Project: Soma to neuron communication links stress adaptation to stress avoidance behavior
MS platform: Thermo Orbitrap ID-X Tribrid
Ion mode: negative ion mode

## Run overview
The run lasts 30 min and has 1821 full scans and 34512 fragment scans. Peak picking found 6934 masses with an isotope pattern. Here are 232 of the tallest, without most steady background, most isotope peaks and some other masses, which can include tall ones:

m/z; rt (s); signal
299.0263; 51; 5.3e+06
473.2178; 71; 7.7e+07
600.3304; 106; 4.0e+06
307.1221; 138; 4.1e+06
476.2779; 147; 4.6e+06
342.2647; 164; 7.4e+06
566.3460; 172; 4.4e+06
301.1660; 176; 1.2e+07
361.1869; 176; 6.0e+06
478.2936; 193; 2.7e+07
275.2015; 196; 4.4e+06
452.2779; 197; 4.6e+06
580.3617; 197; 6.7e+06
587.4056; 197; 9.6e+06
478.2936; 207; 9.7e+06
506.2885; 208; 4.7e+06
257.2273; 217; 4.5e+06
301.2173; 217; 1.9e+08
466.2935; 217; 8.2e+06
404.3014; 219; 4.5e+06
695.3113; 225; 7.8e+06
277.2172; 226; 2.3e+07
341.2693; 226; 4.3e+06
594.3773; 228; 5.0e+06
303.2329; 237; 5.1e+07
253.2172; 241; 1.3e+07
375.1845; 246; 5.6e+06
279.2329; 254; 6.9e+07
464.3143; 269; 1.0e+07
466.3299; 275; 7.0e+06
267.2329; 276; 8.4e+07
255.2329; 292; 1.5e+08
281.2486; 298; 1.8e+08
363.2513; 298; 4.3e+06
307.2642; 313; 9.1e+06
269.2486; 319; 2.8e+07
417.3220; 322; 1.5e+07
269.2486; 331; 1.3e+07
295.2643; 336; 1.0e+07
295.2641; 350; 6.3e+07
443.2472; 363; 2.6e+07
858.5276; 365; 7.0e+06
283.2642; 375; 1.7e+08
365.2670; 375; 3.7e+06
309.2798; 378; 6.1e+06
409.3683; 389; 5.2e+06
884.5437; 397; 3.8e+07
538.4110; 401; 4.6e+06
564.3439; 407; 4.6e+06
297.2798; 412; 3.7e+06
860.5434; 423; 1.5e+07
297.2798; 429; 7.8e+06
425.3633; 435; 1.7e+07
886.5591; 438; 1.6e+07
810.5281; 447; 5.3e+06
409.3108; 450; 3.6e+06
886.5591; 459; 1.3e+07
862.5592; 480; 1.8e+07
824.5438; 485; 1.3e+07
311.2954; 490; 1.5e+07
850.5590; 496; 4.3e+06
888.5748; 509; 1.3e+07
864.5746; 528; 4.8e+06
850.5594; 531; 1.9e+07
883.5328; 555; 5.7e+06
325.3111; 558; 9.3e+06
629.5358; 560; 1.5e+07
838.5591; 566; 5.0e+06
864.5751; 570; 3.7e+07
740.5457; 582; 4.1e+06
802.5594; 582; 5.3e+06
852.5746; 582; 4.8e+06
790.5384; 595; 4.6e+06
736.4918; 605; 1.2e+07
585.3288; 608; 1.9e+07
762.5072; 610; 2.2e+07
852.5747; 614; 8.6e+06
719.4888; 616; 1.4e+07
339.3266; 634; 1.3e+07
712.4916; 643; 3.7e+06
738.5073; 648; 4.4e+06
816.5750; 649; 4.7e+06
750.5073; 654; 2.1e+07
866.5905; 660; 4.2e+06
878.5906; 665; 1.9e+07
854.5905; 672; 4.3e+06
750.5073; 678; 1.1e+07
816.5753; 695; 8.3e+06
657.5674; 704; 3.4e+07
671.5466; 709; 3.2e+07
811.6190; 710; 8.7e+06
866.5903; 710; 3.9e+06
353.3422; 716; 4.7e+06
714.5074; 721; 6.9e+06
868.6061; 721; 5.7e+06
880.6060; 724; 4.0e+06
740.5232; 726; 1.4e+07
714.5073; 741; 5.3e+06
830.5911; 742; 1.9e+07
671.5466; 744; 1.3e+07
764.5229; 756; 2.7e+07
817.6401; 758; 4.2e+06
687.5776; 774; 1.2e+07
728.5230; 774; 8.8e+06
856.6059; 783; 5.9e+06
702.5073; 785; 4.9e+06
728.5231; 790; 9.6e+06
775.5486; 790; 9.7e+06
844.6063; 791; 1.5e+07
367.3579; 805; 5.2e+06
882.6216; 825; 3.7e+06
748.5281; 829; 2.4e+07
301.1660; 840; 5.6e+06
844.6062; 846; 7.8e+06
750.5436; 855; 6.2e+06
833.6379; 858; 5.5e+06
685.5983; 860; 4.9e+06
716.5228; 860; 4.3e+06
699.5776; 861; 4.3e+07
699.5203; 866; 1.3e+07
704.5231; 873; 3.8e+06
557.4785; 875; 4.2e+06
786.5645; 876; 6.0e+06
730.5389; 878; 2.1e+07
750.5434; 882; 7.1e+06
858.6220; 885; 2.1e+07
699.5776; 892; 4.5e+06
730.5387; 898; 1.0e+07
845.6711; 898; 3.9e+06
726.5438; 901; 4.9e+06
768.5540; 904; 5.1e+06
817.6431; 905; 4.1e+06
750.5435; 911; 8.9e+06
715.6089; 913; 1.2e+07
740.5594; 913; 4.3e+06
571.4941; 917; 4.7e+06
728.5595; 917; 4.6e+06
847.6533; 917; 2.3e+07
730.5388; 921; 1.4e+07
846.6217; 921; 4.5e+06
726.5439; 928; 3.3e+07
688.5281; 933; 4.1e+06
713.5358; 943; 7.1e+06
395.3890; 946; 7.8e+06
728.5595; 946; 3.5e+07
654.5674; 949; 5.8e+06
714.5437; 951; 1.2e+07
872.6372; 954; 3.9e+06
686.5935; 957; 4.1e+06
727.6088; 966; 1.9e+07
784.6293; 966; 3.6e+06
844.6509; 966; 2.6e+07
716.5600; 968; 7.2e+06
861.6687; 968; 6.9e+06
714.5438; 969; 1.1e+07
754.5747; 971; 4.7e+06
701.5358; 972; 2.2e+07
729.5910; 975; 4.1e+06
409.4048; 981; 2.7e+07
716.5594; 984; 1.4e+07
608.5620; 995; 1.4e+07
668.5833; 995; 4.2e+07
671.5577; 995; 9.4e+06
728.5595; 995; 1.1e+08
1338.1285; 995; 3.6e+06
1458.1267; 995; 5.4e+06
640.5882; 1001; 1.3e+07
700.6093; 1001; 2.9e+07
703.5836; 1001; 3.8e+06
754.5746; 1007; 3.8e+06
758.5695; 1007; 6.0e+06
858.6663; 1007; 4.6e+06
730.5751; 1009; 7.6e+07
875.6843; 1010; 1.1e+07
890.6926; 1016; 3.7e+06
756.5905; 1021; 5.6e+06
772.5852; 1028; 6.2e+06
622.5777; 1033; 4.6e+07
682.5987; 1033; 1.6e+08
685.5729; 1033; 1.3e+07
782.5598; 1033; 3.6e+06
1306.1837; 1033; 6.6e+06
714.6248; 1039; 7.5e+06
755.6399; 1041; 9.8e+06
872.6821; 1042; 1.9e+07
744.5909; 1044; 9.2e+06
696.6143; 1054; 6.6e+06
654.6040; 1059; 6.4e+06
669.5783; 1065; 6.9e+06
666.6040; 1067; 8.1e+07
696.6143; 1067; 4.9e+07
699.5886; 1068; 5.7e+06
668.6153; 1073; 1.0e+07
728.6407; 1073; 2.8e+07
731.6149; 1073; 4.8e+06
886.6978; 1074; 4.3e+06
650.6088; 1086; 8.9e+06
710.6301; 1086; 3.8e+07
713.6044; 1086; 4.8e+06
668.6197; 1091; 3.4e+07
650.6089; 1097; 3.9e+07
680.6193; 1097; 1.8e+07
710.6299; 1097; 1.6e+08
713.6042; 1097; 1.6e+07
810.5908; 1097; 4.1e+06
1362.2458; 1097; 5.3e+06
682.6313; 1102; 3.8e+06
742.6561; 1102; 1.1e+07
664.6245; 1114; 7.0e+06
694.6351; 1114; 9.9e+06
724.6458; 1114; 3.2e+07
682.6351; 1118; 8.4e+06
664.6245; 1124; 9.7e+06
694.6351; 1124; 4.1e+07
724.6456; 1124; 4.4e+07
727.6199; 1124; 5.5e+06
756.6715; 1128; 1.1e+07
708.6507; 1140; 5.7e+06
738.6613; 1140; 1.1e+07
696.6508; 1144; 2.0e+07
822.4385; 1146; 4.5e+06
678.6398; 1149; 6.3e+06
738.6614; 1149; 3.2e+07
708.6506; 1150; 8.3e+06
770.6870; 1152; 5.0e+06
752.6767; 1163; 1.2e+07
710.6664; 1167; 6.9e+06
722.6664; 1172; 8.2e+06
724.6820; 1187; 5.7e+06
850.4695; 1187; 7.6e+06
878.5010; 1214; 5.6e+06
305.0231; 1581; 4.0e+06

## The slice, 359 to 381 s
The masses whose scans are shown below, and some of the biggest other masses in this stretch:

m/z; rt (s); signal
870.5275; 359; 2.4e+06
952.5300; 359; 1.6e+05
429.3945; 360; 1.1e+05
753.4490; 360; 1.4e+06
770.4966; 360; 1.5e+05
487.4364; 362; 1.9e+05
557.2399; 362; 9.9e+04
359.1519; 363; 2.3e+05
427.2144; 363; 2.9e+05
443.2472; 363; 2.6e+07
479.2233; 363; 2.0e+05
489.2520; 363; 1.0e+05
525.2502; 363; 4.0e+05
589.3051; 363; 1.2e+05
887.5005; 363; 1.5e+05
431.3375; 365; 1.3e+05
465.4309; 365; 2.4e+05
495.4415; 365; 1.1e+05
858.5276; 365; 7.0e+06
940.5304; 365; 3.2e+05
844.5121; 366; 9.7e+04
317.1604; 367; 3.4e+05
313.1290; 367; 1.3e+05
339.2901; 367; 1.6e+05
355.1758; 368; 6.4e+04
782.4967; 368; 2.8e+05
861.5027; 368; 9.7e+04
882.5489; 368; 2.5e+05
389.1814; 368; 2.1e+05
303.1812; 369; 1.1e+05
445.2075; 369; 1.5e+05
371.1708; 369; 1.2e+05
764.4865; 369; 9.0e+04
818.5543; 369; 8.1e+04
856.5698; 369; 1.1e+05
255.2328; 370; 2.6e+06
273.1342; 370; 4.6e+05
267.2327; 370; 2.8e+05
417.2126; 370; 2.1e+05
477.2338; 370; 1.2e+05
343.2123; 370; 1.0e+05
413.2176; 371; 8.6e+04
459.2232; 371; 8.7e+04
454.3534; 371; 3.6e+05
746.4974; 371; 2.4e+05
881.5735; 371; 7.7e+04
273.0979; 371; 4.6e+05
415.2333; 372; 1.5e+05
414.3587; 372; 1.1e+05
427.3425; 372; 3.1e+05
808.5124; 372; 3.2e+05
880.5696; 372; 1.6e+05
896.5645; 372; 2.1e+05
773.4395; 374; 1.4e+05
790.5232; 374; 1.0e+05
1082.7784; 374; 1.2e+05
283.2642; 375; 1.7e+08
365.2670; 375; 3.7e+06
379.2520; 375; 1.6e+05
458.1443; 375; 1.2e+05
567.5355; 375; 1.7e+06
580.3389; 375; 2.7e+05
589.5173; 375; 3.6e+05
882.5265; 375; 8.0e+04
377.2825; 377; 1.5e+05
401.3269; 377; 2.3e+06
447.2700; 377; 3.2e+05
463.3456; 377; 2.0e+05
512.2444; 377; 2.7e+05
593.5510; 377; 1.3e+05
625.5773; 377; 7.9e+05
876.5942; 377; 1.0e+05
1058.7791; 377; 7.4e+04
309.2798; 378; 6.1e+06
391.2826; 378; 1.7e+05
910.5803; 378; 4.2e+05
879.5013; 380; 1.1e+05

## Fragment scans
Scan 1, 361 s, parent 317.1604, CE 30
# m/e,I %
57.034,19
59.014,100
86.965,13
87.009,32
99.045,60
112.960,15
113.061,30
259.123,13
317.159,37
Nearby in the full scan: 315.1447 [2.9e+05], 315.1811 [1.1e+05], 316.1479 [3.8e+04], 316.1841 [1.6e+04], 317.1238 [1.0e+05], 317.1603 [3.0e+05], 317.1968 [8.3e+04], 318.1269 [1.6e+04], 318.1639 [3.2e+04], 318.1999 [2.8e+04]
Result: Composition C15H25O7-; not identified further.
Fragment ions: 317.159 C15H25O7- precursor; 113.061 C6H9O2-; 99.045 C5H7O2-; 87.009 C3H3O3-; 59.014 C2H3O2-; 57.034 C3H5O-

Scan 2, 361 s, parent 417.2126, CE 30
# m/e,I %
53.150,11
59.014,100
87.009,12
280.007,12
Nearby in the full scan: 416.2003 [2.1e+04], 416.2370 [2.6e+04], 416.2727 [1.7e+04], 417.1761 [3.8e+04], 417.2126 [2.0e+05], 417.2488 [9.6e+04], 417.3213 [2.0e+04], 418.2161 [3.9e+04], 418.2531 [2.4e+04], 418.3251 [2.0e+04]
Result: Composition C20H33O9-; not identified further.
Fragment ions: 87.009 C3H3O3-; 59.014 C2H3O2-

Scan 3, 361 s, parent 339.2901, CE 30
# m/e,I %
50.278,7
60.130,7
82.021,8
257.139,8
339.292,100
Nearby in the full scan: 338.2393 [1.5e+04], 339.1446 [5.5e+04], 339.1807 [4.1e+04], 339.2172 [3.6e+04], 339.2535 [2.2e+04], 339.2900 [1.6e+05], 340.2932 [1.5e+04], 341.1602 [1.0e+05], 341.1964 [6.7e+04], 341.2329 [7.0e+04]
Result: Best ion formula, uncertain: C21H39O3-. A better scan would help confirm this.

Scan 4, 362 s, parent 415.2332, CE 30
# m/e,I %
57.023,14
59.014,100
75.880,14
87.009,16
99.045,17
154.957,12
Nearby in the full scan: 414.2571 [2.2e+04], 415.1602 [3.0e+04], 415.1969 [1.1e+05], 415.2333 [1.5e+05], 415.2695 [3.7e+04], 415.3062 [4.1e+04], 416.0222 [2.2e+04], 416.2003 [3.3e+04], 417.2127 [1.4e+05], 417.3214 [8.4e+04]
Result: Composition C21H35O8-; not identified further.
Fragment ions: 99.045 C5H7O2-; 87.009 C3H3O3-; 59.014 C2H3O2-

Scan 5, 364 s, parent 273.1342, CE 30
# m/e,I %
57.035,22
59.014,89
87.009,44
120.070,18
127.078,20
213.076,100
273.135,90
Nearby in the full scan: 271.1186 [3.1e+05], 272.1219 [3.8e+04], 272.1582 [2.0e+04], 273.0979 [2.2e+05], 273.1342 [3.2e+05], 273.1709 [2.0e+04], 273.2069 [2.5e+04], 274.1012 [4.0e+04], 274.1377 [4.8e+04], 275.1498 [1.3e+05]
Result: Composition C13H21O6-; not identified further.
Fragment ions: 273.135 C13H21O6- precursor; 213.076 C10H13O5- (loss of C3H8O); 87.009 C3H3O3-; 59.014 C2H3O2-; 57.035 C3H5O-

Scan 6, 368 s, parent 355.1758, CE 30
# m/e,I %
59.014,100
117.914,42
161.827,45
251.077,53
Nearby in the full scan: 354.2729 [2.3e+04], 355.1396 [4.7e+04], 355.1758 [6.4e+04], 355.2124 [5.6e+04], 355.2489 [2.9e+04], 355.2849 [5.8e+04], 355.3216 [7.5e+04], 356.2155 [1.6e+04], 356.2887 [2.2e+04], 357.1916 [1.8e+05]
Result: Best ion formula, uncertain: C18H27O7-. A better scan would help confirm this. The spectrum may be mixed.

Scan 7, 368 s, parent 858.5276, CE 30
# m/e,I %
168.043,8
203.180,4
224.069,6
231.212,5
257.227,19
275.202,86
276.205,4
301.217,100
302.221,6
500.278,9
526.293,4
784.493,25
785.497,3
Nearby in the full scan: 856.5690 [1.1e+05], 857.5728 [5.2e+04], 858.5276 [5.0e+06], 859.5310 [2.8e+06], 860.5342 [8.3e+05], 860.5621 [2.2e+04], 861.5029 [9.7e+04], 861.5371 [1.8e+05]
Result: Level 3: PC 18:4_20:5 | C46H74NO8P | [M+CH3COO]-. Double-bond positions are not determined.
Fragment ions: 784.493 C45H71NO8P- (loss of C3H6O2); 500.278 C25H43NO7P-; 301.217 C20H29O2-; 275.202 C18H27O2-; 257.227 C19H29-; 231.212 C17H27-; 224.069 C7H15NO5P-; 168.043 C4H11NO4P-

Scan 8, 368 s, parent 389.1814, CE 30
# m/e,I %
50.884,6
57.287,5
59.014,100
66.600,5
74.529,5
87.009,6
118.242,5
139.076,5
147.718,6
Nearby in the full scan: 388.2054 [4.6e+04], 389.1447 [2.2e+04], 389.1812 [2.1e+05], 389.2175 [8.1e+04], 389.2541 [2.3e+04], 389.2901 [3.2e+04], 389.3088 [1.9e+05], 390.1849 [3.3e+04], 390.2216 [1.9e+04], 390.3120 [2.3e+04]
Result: Composition C18H29O9-; not identified further. The spectrum may be mixed.
Fragment ions: 139.076 C8H11O2-; 87.009 C3H3O3-; 59.014 C2H3O2-

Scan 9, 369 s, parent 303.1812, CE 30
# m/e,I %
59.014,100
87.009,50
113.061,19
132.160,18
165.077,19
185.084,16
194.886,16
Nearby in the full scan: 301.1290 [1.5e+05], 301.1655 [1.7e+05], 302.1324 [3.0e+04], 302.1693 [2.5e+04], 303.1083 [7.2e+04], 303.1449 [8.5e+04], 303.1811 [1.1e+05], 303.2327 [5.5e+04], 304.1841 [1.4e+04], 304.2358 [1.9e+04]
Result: Best ion formula, uncertain: C15H27O6-. The spectrum may be mixed.
Fragment ions: 165.077 C6H13O5-; 113.061 C6H9O2-; 87.009 C3H3O3-; 59.014 C2H3O2-

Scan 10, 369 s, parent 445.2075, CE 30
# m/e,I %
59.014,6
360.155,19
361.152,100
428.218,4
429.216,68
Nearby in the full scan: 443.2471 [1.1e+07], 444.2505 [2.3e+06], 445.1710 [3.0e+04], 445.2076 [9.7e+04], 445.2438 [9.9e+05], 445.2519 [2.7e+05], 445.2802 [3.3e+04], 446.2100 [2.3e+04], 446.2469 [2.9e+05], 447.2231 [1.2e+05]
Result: Best ion formula, uncertain: C21H33O10-. A better scan would help confirm this. The spectrum may be mixed.

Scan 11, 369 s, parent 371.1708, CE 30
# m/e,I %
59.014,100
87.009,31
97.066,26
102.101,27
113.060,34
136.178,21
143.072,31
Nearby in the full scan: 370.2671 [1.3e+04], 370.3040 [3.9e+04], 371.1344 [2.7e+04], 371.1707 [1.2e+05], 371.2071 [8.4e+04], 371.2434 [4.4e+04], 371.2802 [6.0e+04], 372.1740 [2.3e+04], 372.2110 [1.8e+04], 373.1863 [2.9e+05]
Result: Best ion formula, uncertain: C18H27O8-. The spectrum may be mixed.
Fragment ions: 143.072 C7H11O3-; 113.060 C6H9O2-; 97.066 C6H9O-; 87.009 C3H3O3-; 59.014 C2H3O2-

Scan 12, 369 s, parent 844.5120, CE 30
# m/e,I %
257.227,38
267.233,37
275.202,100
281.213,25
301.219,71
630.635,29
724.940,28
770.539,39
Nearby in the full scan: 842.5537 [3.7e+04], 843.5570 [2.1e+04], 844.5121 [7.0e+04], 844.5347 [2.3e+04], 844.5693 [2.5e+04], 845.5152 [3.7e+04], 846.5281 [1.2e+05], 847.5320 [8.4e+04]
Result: Elutes with scan 7, and together they fit one molecule, C46H74NO8P, as [M+CH3COO]- there and [M+HCOO]- here. That would make the ion C47H75NO10P-.
Fragment ions: 281.213 C17H29O3-; 275.202 C18H27O2-; 267.233 C17H31O2-; 257.227 C19H29-

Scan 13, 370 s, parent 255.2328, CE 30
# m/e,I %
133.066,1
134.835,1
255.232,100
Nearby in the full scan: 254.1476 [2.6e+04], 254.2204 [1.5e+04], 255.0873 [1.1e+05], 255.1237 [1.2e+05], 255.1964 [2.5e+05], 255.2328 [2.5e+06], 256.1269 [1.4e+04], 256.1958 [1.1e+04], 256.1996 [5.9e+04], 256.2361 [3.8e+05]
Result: Composition C16H31O2-; not identified further. A better scan would help confirm this.

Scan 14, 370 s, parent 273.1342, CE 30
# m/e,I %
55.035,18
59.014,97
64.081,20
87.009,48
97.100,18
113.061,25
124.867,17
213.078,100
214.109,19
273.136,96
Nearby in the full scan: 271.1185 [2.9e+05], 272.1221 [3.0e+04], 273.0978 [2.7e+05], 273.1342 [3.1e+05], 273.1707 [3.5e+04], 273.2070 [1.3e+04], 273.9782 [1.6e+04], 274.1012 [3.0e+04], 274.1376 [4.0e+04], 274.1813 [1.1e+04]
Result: No formula scored well. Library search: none. The spectrum may be mixed.

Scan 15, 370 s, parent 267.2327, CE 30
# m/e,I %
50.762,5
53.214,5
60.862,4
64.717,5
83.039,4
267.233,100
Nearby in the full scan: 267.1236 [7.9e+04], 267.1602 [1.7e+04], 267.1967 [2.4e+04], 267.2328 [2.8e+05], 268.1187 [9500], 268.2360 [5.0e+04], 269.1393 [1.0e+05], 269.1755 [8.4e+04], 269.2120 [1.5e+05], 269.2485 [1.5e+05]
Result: Composition C17H31O2-; not identified further. A better scan would help confirm this.

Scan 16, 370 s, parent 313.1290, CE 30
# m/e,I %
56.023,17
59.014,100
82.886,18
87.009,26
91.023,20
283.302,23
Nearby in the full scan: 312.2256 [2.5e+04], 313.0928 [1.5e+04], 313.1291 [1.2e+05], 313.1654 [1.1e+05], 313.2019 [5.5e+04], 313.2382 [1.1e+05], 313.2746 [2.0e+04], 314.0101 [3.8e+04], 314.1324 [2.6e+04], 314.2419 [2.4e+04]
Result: Best ion formula, uncertain: C15H21O7-. A better scan would help confirm this. The spectrum may be mixed.
Fragment ions: 87.009 C3H3O3-; 59.014 C2H3O2-

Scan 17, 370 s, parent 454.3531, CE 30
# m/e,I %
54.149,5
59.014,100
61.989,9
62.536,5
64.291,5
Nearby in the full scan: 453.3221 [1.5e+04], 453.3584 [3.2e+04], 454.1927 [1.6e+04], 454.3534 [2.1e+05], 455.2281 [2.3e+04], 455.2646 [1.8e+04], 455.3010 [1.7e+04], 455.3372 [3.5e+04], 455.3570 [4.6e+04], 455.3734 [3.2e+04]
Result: Best ion formula, uncertain: C26H48NO5-. A better scan would help confirm this.
Fragment ions: 59.014 C2H3O2-

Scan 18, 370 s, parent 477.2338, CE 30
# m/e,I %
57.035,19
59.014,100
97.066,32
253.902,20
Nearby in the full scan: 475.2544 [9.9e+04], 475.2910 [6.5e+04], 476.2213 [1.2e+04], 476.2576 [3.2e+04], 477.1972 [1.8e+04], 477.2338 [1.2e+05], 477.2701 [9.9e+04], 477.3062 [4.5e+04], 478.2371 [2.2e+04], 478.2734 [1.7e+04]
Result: Best ion formula, uncertain: C22H37O11-. The spectrum may be mixed.
Fragment ions: 97.066 C6H9O-; 59.014 C2H3O2-; 57.035 C3H5O-

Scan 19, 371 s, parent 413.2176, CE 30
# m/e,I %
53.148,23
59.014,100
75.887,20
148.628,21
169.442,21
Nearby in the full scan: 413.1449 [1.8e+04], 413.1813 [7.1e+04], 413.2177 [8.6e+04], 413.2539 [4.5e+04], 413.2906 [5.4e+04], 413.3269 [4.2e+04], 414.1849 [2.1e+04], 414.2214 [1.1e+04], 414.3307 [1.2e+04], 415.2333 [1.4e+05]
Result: Composition C21H33O8-; not identified further. A better scan would help confirm this. The spectrum may be mixed.
Fragment ions: 59.014 C2H3O2-

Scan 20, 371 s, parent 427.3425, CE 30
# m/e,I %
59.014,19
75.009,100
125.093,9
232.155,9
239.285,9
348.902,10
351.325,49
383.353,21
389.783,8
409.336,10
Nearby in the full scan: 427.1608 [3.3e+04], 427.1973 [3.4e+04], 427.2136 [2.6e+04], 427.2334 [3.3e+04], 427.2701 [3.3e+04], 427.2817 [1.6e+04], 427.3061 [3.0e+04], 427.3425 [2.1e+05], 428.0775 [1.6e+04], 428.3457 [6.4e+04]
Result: Composition C25H47O5-; not identified further. Another ion of the same compound would help confirm this.
Fragment ions: 383.353 C24H47O3- (loss of CO2); 75.009 C2H3O3-; 59.014 C2H3O2-

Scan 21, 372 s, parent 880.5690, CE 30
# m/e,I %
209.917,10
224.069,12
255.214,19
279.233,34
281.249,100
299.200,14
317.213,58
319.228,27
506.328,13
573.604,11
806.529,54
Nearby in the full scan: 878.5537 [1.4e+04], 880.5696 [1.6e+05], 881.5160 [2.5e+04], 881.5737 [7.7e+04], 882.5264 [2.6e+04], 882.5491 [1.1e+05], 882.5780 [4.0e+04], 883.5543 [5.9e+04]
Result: Likely formula C46H80NO9P ([M+CH3COO]-, ion C48H83NO11P-).
Fragment ions: 319.228 C20H31O3-; 317.213 C20H29O3-; 299.200 C13H32O5P-; 281.249 C18H33O2-; 279.233 C18H31O2-; 224.069 C7H15NO5P-

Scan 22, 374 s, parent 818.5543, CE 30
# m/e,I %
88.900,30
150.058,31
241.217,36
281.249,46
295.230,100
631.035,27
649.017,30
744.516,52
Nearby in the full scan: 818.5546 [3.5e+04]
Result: Best ion formula, uncertain: C43H81NO11P-.
Fragment ions: 295.230 C21H29N-•; 281.249 C18H33O2-; 241.217 C15H29O2-

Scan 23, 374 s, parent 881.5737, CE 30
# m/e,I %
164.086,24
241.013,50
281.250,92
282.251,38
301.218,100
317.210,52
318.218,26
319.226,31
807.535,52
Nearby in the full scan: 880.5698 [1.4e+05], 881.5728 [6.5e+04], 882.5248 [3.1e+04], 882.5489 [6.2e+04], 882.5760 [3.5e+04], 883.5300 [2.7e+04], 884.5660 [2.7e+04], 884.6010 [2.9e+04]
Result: Composition C48H83NO11P-; not identified further. The selected precursor is its M+1 isotope peak.

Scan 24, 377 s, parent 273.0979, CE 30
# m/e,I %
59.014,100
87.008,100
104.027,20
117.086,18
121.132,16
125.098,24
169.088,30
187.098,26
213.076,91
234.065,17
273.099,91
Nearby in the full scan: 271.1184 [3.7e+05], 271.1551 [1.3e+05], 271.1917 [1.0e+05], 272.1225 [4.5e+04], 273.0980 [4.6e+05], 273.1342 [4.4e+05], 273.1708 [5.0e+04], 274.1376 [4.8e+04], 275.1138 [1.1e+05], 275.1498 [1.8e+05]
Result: Composition C12H17O7-; not identified further.
Fragment ions: 273.099 C12H17O7- precursor; 213.076 C10H13O5- (loss of C2H4O2); 187.098 C9H15O4- (loss of C3H2O3); 169.088 C9H13O3-; 125.098 C8H13O-; 104.027 C7H4O-•; 87.008 C3H3O3-; 59.014 C2H3O2-

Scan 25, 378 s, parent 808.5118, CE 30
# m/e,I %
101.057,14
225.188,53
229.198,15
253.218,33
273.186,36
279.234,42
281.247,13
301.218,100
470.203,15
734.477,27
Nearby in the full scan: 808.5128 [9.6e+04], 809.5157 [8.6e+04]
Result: Fragments are those of a phosphatidylcholine. Mass fits PC 16:1_18:5, C42H72NO8P, as [M+CH3COO]-.
Fragment ions: 734.477 C41H69NO8P- (loss of C3H6O2); 301.218 C20H29O2-; 273.186 C18H25O2-; 253.218 C16H29O2-

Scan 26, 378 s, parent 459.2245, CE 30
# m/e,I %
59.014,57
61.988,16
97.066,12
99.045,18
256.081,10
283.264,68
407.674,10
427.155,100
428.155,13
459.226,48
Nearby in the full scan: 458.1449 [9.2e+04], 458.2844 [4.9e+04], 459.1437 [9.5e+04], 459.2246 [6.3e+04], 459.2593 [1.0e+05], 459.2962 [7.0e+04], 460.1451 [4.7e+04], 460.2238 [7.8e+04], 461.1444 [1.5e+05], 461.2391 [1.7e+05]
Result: No formula scored well. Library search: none. The spectrum may be mixed.

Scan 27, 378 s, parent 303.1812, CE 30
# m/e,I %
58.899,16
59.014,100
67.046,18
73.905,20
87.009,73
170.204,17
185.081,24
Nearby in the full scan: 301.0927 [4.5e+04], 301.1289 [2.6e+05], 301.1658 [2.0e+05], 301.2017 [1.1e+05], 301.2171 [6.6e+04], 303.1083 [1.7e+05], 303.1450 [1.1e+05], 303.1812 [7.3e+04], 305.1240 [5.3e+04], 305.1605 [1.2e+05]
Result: Best ion formula, uncertain: C15H27O6-. The spectrum may be mixed.
Fragment ions: 185.081 C9H13O4-; 87.009 C3H3O3-; 59.014 C2H3O2-

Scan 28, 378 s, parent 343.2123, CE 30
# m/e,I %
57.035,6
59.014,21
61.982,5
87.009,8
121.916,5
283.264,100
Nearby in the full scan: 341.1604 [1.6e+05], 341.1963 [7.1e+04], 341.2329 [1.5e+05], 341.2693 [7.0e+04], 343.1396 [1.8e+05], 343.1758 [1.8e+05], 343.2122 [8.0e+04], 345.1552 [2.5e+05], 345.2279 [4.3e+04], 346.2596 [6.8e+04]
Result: Best ion formula, uncertain: C18H31O6-. A better scan would help confirm this. Some main peaks are unassigned, so the spectrum may be mixed. The spectrum may be mixed.

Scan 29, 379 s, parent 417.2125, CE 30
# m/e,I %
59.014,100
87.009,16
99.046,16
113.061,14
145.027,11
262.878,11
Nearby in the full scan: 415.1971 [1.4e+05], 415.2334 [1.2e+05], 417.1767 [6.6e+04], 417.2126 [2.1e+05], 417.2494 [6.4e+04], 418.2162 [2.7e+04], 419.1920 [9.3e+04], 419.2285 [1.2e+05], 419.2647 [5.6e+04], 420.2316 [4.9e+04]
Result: Composition C20H33O9-; not identified further.
Fragment ions: 113.061 C6H9O2-; 99.046 C5H7O2-; 87.009 C3H3O3-; 59.014 C2H3O2-

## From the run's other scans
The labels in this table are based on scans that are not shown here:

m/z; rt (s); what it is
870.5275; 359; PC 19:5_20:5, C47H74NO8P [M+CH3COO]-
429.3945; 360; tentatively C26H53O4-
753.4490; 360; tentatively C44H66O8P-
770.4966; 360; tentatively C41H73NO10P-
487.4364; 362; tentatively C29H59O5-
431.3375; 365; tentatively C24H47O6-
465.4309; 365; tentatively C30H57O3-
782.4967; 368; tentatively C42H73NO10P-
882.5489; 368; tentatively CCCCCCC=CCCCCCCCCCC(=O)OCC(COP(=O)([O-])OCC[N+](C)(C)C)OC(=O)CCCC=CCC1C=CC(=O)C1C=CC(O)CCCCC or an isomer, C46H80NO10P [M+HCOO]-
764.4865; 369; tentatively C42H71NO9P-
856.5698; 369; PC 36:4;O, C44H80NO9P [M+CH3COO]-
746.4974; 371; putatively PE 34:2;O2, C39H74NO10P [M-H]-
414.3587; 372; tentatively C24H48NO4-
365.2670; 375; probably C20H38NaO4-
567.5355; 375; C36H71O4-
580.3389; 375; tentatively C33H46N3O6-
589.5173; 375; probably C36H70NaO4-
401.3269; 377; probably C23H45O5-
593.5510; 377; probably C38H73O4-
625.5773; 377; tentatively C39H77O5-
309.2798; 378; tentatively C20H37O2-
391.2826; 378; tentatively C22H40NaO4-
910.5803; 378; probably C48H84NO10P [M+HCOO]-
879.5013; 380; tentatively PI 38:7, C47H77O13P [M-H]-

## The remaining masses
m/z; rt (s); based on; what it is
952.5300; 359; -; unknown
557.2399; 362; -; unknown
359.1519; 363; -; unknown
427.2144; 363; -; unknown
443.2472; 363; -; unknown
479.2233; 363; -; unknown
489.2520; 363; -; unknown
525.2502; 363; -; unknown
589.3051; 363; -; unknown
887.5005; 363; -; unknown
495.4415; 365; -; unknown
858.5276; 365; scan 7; PC 18:4_20:5, C46H74NO8P [M+CH3COO]-
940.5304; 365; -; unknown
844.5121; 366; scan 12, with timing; probably [M+HCOO]- of the molecule that gives 858.5276 (PC 18:4_20:5)
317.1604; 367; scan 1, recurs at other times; C15H25O7- (perhaps background, or a peak's tail)
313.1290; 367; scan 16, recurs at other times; tentatively C15H21O7- (the spectrum may be mixed) (perhaps background, or a peak's tail)
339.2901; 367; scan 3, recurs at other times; tentatively C21H39O3- (perhaps background, or a peak's tail)
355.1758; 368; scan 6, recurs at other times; tentatively C18H27O7- (the spectrum may be mixed) (perhaps background, or a peak's tail)
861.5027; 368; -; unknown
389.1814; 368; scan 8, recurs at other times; C18H29O9- (the spectrum may be mixed) (perhaps background, or a peak's tail)
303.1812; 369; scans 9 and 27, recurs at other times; tentatively C15H27O6- (the spectrum may be mixed) (perhaps background, or a peak's tail)
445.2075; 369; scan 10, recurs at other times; tentatively C21H33O10- (the spectrum may be mixed) (perhaps background, or a peak's tail)
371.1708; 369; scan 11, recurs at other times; tentatively C18H27O8- (the spectrum may be mixed) (perhaps background, or a peak's tail)
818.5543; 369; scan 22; tentatively C43H81NO11P-
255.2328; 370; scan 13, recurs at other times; probably C16H31O2- (perhaps background, or a peak's tail)
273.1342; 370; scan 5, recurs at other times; C13H21O6- (perhaps background, or a peak's tail)
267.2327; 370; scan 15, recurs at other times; probably C17H31O2- (perhaps background, or a peak's tail)
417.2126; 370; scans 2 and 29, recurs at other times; C20H33O9- (perhaps background, or a peak's tail)
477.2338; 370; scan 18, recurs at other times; tentatively C22H37O11- (the spectrum may be mixed) (perhaps background, or a peak's tail)
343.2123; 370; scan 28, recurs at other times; tentatively C18H31O6- (the spectrum may be mixed) (perhaps background, or a peak's tail)
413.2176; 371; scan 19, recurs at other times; probably C21H33O8- (the spectrum may be mixed) (perhaps background, or a peak's tail)
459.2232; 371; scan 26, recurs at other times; unknown (perhaps background, or a peak's tail)
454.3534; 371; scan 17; tentatively C26H48NO5-
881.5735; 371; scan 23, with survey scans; probably an isotope peak of 880.5696
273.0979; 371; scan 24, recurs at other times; C12H17O7- (perhaps background, or a peak's tail)
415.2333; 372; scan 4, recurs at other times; C21H35O8- (perhaps background, or a peak's tail)
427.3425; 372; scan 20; probably C25H47O5-
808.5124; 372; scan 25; PC 16:1_18:5, C42H72NO8P [M+CH3COO]-
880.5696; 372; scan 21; probably C46H80NO9P [M+CH3COO]-
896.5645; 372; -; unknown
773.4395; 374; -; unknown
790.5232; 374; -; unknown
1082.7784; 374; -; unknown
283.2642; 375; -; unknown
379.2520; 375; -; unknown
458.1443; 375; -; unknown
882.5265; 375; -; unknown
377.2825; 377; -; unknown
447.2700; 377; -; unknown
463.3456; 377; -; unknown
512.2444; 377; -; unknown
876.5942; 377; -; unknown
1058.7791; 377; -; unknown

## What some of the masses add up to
- At 365 s, 2 masses probably come from one molecule, PC 18:4_20:5 (C46H74NO8P): 858.5276 [M+CH3COO]- and 844.5121 [M+HCOO]-.